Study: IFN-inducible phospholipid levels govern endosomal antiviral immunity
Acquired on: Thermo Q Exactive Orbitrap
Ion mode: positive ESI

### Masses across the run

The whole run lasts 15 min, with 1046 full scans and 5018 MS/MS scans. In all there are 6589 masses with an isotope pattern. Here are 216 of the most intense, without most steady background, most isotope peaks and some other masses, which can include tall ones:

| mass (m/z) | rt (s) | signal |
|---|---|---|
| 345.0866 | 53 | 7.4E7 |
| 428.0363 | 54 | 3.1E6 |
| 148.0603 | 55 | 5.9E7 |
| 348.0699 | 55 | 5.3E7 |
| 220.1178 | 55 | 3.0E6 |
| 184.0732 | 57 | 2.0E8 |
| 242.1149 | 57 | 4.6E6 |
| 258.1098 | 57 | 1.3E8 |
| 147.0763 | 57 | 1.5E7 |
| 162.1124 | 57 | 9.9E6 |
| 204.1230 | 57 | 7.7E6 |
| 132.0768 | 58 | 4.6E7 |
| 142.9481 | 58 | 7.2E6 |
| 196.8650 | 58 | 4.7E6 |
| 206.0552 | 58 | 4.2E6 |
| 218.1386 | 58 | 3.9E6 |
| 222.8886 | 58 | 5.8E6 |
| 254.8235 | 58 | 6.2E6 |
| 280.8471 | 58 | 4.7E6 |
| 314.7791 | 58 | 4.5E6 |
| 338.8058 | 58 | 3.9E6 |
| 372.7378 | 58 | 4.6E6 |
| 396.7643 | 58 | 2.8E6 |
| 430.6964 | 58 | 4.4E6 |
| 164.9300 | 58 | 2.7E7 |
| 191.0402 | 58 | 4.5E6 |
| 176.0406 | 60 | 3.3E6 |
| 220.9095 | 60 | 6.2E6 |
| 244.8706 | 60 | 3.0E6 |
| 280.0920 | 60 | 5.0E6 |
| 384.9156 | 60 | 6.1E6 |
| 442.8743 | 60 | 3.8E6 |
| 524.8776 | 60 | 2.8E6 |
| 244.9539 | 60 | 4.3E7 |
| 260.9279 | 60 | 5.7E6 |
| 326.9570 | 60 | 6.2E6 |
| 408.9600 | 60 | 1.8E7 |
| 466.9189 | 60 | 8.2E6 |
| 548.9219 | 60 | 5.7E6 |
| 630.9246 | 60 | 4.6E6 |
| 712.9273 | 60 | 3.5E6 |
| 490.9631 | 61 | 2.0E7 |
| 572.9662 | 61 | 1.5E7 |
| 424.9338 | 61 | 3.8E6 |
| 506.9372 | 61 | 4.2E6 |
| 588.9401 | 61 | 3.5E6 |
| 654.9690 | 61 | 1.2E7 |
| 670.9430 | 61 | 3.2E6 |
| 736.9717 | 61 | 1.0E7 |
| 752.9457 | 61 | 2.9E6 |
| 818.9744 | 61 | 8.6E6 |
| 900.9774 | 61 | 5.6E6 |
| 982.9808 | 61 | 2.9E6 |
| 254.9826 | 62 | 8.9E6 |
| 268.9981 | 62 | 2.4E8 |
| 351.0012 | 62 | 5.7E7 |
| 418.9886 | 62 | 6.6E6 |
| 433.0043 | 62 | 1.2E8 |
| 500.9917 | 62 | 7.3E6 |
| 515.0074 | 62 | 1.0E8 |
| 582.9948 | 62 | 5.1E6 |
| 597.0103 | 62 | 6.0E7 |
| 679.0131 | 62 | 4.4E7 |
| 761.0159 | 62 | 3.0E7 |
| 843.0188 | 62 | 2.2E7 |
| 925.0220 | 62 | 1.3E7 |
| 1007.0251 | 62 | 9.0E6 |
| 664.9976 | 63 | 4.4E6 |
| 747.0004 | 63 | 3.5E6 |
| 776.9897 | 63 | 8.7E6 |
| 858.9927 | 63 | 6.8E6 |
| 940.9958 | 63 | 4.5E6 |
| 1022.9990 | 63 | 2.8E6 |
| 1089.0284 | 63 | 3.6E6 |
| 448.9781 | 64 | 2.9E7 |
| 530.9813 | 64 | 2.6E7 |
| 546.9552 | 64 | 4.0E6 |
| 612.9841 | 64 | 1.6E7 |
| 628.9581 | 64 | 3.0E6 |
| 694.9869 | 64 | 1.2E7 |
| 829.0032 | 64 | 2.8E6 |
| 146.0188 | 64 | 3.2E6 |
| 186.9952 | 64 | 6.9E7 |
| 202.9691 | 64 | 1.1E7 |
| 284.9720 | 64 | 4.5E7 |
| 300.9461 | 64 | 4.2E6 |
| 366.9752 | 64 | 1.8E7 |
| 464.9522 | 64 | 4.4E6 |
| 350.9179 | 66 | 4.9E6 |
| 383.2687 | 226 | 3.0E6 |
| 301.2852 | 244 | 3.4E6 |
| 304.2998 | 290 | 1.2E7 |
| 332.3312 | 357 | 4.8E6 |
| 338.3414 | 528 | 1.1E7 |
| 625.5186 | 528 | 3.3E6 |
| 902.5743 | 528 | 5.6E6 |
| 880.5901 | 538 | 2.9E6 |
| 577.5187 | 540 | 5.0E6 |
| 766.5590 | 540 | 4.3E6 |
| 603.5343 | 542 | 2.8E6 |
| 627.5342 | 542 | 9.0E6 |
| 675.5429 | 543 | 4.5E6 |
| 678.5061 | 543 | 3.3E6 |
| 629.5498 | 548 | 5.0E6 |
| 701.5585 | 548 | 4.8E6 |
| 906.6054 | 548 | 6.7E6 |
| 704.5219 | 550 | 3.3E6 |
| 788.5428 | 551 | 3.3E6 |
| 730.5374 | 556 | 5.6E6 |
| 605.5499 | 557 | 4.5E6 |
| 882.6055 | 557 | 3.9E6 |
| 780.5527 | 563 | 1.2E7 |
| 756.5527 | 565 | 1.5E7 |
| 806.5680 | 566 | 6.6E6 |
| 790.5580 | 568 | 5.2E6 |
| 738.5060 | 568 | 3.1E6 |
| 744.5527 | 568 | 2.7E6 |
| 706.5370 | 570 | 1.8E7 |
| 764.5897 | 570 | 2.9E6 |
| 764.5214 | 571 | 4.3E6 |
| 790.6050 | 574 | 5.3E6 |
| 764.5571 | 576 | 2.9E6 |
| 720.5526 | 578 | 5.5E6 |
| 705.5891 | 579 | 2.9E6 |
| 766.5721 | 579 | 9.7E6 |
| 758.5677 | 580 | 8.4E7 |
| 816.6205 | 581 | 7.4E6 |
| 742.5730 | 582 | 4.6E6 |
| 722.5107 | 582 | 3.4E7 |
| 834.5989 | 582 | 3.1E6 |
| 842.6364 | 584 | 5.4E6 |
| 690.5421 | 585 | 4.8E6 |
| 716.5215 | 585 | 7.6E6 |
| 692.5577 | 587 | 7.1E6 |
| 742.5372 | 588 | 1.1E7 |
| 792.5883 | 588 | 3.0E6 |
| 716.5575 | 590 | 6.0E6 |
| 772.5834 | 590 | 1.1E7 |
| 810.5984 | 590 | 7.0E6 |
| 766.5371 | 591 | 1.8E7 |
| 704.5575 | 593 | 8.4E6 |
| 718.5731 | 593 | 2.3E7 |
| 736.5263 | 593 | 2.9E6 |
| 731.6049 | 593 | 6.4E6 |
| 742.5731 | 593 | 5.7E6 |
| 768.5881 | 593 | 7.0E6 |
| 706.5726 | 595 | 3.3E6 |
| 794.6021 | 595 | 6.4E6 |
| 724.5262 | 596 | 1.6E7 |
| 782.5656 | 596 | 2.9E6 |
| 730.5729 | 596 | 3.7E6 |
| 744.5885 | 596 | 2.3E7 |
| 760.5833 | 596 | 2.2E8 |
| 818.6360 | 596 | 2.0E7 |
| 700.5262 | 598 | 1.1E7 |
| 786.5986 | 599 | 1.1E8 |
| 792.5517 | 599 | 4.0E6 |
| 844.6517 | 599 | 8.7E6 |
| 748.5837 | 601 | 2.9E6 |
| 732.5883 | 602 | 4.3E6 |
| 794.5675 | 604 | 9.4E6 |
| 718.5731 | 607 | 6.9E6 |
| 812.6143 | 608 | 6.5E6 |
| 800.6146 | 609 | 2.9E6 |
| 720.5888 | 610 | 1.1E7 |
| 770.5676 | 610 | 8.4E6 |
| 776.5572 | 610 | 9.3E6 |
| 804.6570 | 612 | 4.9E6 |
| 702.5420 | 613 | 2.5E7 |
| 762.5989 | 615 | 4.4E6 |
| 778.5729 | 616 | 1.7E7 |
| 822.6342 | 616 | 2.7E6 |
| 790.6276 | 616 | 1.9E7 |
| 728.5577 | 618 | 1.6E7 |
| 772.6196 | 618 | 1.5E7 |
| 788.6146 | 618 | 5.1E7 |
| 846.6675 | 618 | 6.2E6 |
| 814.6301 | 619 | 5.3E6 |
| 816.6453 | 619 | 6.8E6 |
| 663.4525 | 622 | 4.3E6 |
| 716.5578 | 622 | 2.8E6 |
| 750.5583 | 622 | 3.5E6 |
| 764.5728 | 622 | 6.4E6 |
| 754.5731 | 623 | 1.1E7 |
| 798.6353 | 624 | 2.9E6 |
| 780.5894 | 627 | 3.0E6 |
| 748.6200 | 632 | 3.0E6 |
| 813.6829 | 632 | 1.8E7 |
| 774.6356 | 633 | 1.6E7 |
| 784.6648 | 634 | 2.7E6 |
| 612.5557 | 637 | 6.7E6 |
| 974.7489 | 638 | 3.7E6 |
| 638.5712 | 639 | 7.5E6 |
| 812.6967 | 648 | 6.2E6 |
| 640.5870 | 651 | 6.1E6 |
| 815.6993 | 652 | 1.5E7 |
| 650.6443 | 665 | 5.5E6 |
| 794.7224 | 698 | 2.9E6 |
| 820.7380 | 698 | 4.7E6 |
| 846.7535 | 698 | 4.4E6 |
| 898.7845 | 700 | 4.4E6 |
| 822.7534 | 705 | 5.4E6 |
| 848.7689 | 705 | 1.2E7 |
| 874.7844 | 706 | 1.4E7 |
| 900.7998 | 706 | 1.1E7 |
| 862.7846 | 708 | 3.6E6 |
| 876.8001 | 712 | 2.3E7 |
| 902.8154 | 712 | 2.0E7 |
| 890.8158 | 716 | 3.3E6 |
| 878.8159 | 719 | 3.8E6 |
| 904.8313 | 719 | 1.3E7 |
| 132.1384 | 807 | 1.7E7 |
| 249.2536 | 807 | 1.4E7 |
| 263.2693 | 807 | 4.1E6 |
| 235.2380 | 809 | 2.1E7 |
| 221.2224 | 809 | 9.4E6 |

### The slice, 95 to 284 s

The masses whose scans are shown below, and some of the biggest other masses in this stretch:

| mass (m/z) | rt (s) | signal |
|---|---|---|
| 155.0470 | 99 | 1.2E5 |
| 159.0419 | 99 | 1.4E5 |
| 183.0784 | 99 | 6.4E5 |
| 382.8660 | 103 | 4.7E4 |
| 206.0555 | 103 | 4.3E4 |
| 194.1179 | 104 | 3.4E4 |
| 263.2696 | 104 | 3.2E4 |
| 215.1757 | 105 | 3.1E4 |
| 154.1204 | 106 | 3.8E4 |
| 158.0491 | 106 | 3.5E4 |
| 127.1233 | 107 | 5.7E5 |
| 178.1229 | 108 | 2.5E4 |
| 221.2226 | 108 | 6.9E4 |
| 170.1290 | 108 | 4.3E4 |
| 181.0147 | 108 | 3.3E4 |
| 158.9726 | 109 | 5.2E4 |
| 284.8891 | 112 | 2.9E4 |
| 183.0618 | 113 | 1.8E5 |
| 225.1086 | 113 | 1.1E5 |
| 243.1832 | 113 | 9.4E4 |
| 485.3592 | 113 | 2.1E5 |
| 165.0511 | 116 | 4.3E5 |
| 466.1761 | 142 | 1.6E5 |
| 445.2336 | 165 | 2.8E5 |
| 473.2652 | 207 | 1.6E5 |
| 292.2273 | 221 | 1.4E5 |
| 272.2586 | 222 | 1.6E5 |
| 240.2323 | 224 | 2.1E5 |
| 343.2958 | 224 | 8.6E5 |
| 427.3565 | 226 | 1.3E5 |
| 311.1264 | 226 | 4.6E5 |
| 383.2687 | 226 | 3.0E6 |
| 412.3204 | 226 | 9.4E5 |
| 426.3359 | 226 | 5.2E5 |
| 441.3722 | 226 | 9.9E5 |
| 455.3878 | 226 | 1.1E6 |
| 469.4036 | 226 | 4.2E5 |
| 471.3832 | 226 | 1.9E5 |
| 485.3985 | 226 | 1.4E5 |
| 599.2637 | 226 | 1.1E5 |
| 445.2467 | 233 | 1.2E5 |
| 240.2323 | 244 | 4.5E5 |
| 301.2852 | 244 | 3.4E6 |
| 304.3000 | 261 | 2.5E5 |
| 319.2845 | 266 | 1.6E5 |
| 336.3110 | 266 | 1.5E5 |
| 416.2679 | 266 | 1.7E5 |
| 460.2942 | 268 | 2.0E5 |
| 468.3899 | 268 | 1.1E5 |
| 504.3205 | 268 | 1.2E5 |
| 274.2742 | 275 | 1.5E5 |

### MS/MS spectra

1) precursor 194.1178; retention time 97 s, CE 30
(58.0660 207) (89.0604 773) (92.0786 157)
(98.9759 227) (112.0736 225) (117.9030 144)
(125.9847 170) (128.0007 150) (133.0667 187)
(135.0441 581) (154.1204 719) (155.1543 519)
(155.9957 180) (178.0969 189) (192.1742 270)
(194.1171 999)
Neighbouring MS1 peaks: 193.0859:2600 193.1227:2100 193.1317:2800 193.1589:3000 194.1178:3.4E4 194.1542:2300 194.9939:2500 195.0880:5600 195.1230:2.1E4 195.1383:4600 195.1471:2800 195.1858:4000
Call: Precursor loses C3H9N to 135.0441. Low-mass fragments fit 89.0604 C4H9O2+, 58.0660 C3H8N+. Commonly read as 89.0604 (polyethylene glycol unit), though other structures fit. Formula: undetermined. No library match.

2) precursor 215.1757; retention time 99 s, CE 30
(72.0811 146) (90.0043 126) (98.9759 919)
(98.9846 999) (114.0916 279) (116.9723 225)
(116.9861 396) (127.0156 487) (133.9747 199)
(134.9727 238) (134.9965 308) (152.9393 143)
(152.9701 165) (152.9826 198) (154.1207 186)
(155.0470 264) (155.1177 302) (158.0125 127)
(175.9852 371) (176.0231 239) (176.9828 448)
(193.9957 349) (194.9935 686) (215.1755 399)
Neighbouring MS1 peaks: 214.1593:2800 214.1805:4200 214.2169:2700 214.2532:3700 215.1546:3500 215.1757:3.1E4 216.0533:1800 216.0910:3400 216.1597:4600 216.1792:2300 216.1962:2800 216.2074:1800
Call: Low-mass fragments fit 114.0916 C6H12NO+, 72.0811 C4H10N+. Formula: undetermined. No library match.

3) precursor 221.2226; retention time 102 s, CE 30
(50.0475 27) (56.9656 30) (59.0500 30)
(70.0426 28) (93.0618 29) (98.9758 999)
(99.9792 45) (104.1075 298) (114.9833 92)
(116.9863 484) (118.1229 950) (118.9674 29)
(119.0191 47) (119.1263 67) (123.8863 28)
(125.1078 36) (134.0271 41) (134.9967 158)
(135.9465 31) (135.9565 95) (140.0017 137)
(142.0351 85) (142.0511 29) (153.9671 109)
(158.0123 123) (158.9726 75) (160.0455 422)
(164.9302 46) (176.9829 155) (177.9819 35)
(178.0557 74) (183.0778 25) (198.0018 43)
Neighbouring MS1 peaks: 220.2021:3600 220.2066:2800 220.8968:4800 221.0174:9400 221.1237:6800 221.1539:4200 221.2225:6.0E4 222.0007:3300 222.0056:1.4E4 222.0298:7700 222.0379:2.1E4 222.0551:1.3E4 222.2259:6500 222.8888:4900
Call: Low-mass fragments fit 118.1229 C6H16NO+, 104.1075 C5H14NO+. Commonly read as 104.1075 (choline), though other structures fit. Formula: undetermined. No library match.

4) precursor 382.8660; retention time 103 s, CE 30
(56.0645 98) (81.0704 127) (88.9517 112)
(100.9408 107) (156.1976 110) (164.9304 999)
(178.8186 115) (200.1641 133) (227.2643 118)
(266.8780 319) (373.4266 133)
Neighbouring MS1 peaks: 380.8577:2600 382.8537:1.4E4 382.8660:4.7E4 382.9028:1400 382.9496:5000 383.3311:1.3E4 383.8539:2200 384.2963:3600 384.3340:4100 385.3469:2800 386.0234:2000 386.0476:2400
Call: Reads as inorganic or metal-containing ion. This scan alone may not settle the call. Estimated probability 0.78.

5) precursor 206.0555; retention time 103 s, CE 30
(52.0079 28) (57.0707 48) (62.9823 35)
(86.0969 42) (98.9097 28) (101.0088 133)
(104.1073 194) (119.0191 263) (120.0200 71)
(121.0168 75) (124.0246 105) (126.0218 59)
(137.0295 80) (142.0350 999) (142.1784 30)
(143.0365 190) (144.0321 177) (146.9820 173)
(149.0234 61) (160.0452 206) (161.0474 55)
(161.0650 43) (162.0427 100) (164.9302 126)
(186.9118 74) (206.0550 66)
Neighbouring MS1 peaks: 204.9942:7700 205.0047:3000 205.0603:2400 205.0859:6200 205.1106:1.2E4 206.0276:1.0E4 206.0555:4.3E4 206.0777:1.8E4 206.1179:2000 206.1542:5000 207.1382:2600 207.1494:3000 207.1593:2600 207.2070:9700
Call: Best ion formula, uncertain: C5H14NNaO4P+. Another ion of the same compound would help confirm this. Some main peaks are unassigned, so the spectrum may be mixed. The spectrum may be mixed.

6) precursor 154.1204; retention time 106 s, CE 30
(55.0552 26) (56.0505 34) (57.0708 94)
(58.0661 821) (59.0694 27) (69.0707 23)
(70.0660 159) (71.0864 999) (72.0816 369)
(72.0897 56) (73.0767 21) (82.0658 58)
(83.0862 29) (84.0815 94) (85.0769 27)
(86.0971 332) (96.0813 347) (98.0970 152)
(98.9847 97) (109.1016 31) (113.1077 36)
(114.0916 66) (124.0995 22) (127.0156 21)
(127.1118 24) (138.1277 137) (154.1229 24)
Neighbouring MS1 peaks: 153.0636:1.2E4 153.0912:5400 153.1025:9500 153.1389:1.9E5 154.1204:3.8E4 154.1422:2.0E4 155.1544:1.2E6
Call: Likely formula C7H17NO ([M+Na]+, ion C7H17NNaO+). Estimated probability 0.72. Class: Organonitrogen compounds. Another ion of the same compound would help confirm this.
Assigned peaks: 57.0708: C4H9+ loss of C3H8NNaO | 58.0661: C3H8N+ loss of C4H9NaO | 70.0660: C4H8N+ | 71.0864: C5H11+ loss of C2H6NNaO | 72.0816: C4H10N+ loss of C3H7NaO | 84.0815: C5H10N+ | 86.0971: C5H12N+ loss of C2H5NaO | 98.0970: C6H12N+

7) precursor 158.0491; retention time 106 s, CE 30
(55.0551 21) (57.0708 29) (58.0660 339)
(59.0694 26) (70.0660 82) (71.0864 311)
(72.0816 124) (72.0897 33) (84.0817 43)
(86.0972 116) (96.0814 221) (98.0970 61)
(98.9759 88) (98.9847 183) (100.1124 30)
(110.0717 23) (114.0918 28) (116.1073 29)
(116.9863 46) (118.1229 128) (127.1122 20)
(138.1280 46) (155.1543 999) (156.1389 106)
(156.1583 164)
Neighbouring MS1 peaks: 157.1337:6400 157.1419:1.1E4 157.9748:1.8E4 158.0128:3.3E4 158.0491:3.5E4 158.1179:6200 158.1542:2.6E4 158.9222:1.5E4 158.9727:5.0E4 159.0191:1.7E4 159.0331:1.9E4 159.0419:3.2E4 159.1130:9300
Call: Low-mass fragments fit 70.0660 C4H8N+. Formula: undetermined. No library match. The spectrum may be mixed.

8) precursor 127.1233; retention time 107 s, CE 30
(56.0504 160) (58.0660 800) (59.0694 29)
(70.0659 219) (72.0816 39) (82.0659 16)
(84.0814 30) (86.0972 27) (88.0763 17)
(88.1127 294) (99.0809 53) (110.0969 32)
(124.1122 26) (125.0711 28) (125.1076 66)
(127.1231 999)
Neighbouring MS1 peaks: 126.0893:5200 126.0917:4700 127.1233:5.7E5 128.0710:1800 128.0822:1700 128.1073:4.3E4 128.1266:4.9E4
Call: Likely formula C7H14N2 ([M+H]+, ion C7H15N2+). Estimated probability 0.71.
Assigned peaks: 56.0504: C3H6N+ loss of C4H9N | 58.0660: C3H8N+ loss of C4H7N | 70.0659: C4H8N+ loss of C3H7N | 72.0816: C4H10N+ loss of C3H5N | 88.1127: C5H14N+ loss of C2HN | 127.1231: precursor

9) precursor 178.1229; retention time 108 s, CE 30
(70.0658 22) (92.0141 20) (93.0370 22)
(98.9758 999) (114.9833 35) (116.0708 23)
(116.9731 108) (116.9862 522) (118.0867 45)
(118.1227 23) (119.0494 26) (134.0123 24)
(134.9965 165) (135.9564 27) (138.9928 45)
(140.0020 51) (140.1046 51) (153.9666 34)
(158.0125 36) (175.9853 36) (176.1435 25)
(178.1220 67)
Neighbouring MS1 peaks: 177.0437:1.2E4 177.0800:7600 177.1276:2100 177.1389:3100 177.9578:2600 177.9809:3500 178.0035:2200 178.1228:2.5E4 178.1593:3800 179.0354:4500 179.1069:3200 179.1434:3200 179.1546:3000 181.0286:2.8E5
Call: Best ion formula, uncertain: C11H16NO+. The call may need more than this one scan. Some main peaks are unassigned, so the spectrum may be mixed.

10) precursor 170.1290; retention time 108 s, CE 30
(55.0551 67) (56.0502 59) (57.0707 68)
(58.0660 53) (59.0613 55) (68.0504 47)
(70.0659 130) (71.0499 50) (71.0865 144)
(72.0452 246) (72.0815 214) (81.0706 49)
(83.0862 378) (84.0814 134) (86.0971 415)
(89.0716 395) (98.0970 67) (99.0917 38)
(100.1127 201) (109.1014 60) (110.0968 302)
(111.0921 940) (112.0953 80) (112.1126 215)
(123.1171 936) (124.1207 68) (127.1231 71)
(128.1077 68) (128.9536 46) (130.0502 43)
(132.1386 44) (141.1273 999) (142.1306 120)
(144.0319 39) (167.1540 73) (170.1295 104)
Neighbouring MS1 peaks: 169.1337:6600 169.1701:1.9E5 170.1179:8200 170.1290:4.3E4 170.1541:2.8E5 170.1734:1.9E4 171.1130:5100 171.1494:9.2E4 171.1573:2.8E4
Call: Best ion formula, uncertain: C8H16N3O+. Estimated probability 0.59. The spectrum may be mixed.
Assigned peaks: 55.0551: C4H7+ | 56.0502: C3H6N+ | 57.0707: C4H9+ | 58.0660: C3H8N+ | 59.0613: C2H7N2+ | 68.0504: C4H6N+ | 70.0659: C4H8N+ | 71.0499: C4H7O+ loss of C4H9N3 | 71.0865: C5H11+ loss of C3H5N3O | 72.0452: C3H6NO+ loss of C5H10N2 | 72.0815: C4H10N+ loss of C4H6N2O | 81.0706: C6H9+ loss of C2H7N3O | 83.0862: C6H11+ loss of C2H5N3O | 84.0814: C5H10N+ loss of C3H6N2O | 86.0971: C5H12N+ loss of C3H4N2O | 89.0716: C3H9N2O+ loss of C5H7N | 98.0970: C6H12N+ loss of C2H4N2O | 100.1127: C6H14N+ loss of C2H2N2O | 110.0968: C7H12N+ loss of CH4N2O | 111.0921: C6H11N2+ loss of C2H5NO | 112.1126: C7H14N+ loss of CH2N2O | 127.1231: C7H15N2+ loss of HNCO | 128.1077: C7H14NO+ loss of CH2N2 | 170.1295: precursor

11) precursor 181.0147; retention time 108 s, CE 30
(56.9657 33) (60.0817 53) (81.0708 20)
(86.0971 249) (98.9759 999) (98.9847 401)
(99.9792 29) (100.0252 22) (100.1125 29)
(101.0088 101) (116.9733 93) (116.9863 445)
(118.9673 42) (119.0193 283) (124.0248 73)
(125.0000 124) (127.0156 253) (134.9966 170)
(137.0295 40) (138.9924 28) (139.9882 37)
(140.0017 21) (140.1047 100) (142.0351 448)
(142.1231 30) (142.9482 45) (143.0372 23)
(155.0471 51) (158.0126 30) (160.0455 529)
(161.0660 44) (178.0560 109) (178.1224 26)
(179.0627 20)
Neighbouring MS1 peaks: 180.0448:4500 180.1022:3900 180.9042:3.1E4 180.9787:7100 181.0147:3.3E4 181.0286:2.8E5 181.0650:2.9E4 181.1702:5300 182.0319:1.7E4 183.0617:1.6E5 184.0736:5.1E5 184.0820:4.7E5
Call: Formula: undetermined. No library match. The spectrum may be mixed.

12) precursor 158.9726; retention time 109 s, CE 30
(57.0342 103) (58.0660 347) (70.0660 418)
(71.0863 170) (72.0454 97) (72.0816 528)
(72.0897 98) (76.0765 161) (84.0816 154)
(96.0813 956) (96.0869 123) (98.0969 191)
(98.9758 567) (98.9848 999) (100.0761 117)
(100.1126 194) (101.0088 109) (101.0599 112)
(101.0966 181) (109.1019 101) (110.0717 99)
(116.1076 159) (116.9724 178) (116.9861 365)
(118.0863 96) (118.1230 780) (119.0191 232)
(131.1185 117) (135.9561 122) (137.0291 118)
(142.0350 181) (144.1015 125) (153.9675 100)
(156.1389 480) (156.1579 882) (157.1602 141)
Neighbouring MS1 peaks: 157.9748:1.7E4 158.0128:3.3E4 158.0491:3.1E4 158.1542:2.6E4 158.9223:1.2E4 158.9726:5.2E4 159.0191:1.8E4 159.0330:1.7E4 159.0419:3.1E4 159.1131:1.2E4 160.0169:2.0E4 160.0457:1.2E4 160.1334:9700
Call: Formula: undetermined. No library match. The spectrum may be mixed.

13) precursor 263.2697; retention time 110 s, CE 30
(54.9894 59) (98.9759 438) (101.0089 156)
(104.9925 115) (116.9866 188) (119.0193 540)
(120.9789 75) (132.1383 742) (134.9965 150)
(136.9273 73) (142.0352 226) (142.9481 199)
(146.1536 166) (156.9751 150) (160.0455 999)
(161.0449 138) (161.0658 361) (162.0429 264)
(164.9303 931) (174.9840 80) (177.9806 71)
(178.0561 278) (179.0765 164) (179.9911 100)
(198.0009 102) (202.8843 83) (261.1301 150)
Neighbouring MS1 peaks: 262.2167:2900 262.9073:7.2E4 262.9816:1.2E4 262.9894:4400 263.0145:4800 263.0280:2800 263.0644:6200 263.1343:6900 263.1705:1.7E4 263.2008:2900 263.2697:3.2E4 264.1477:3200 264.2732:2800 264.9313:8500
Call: Best ion formula, uncertain: C14H35N2O2+. Another ion of the same compound would help confirm this. Some main peaks are unassigned, so the spectrum may be mixed. The spectrum may be mixed.

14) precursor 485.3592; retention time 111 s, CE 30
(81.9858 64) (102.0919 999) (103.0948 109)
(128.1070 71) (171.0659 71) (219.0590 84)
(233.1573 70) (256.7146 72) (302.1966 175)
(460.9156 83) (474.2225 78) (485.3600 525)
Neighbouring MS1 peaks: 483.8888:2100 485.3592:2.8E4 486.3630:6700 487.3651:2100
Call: Low-mass fragments fit 102.0919 C5H12NO+. Formula candidates: C26H49N2O6+, score 0.12. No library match.

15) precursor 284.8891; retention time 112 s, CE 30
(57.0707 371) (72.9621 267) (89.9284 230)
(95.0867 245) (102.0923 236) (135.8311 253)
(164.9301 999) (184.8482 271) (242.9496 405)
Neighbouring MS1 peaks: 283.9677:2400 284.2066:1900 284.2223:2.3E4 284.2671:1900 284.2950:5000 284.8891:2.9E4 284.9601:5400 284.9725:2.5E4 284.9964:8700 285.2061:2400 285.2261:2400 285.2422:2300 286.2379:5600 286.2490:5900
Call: Reads as inorganic or metal-containing ion. Estimated probability 0.65. The spectrum may be mixed.

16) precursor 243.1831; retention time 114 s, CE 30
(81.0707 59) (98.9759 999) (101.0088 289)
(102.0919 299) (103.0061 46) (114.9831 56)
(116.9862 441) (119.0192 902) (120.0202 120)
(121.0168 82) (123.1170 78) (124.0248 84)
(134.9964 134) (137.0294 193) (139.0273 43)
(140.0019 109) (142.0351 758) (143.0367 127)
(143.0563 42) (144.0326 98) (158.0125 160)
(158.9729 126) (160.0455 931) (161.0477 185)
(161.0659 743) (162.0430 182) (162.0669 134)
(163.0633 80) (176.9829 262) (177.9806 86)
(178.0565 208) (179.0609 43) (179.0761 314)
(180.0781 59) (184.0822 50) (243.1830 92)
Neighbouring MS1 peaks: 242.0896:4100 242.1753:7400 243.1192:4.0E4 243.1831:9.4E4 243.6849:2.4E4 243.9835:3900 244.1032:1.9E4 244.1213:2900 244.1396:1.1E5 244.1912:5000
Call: Low-mass fragments fit 123.1170 C9H15+, 102.0919 C5H12NO+, 81.0707 C6H9+. Formula: undetermined. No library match.

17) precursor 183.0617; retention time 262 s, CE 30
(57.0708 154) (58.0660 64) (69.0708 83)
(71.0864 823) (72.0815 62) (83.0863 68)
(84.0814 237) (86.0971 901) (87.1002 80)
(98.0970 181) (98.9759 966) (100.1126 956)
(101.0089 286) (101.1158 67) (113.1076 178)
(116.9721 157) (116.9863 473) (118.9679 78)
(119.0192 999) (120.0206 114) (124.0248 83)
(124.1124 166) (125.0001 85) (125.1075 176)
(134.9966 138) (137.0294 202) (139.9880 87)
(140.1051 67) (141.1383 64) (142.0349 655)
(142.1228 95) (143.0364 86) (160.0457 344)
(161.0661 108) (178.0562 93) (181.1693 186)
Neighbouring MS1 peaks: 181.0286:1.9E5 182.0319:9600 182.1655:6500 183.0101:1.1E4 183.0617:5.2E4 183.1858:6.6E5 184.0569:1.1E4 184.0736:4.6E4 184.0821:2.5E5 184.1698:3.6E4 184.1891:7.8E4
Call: Low-mass fragments fit 83.0863 C6H11+, 71.0864 C5H11+, 69.0708 C5H9+, 57.0708 C4H9+. Formula: undetermined. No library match. The spectrum may be mixed.

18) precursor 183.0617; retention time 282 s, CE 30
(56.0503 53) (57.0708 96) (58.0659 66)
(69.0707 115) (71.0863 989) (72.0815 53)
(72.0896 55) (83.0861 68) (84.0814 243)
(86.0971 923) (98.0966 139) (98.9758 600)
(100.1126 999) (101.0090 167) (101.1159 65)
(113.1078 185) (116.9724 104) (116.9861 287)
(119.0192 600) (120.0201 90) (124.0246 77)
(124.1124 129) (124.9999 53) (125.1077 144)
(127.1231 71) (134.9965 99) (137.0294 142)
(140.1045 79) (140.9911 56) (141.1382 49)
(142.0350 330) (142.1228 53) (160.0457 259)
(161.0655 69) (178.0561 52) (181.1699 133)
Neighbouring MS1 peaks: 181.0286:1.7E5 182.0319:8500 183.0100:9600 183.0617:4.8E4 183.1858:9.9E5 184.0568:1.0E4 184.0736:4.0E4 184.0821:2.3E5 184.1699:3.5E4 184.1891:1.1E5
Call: Low-mass fragments fit 83.0861 C6H11+, 71.0863 C5H11+, 69.0707 C5H9+, 57.0708 C4H9+. Formula: undetermined. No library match. The spectrum may be mixed.

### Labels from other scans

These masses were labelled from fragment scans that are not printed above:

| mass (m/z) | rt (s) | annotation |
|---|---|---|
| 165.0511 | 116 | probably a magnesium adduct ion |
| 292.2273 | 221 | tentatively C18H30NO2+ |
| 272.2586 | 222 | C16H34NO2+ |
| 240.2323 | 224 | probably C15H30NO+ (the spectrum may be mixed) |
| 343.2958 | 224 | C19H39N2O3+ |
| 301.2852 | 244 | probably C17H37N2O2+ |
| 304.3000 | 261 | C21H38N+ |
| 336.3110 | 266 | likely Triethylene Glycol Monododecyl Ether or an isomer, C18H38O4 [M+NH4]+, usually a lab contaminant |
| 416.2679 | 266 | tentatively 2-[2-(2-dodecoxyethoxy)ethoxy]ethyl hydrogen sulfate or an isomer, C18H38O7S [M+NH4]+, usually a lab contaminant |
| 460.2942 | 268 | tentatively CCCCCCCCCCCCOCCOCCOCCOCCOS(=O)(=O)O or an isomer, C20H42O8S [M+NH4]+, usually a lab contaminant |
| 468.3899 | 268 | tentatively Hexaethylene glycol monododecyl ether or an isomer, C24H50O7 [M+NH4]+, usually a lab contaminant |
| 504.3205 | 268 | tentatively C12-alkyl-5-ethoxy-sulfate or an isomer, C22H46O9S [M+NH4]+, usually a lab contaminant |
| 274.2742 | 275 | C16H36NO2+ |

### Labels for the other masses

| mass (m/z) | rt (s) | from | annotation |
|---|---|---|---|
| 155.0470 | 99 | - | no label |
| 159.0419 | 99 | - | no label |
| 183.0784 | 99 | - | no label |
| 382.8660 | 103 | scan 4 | probably an inorganic or metal-containing ion |
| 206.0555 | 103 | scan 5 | tentatively C5H14NNaO4P+ (the spectrum may be mixed) |
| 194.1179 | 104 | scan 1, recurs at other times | no label (perhaps background, or a peak's tail) |
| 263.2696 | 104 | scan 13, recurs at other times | tentatively C14H35N2O2+ (the spectrum may be mixed) (perhaps background, or a peak's tail) |
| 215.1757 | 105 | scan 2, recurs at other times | no label (perhaps background, or a peak's tail) |
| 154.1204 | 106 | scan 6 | probably C7H17NO [M+Na]+ |
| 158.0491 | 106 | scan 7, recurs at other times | no label (perhaps background, or a peak's tail) |
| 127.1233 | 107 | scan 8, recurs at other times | probably C7H14N2 [M+H]+ (perhaps background, or a peak's tail) |
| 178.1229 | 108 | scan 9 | tentatively C11H16NO+ (the spectrum may be mixed) |
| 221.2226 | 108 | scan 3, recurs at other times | no label (perhaps background, or a peak's tail) |
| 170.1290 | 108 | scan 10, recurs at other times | tentatively C8H16N3O+ (the spectrum may be mixed) (perhaps background, or a peak's tail) |
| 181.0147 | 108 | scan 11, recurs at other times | no label (perhaps background, or a peak's tail) |
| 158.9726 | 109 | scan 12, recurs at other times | no label (perhaps background, or a peak's tail) |
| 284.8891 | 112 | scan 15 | probably an inorganic or metal-containing ion |
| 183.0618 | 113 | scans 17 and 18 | no label |
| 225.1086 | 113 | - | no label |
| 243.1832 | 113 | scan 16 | no label |
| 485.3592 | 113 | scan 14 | no label |
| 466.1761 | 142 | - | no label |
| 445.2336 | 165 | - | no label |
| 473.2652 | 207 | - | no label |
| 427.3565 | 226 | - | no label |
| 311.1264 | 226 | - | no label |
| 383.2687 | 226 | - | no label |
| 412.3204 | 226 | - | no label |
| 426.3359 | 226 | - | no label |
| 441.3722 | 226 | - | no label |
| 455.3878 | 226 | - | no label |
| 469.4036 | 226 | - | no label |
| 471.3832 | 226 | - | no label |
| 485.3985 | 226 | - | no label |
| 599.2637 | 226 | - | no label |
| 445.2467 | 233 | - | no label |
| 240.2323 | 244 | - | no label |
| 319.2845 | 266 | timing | probably [M+H]+ of the molecule that gives 336.3110 (likely Triethylene Glycol Monododecyl Ether or an isomer), usually a lab contaminant |

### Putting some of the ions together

- At 266 s, 2 masses probably come from one molecule, likely Triethylene Glycol Monododecyl Ether or an isomer (C18H38O4), usually a lab contaminant: 336.3110 [M+NH4]+ and 319.2845 [M+H]+.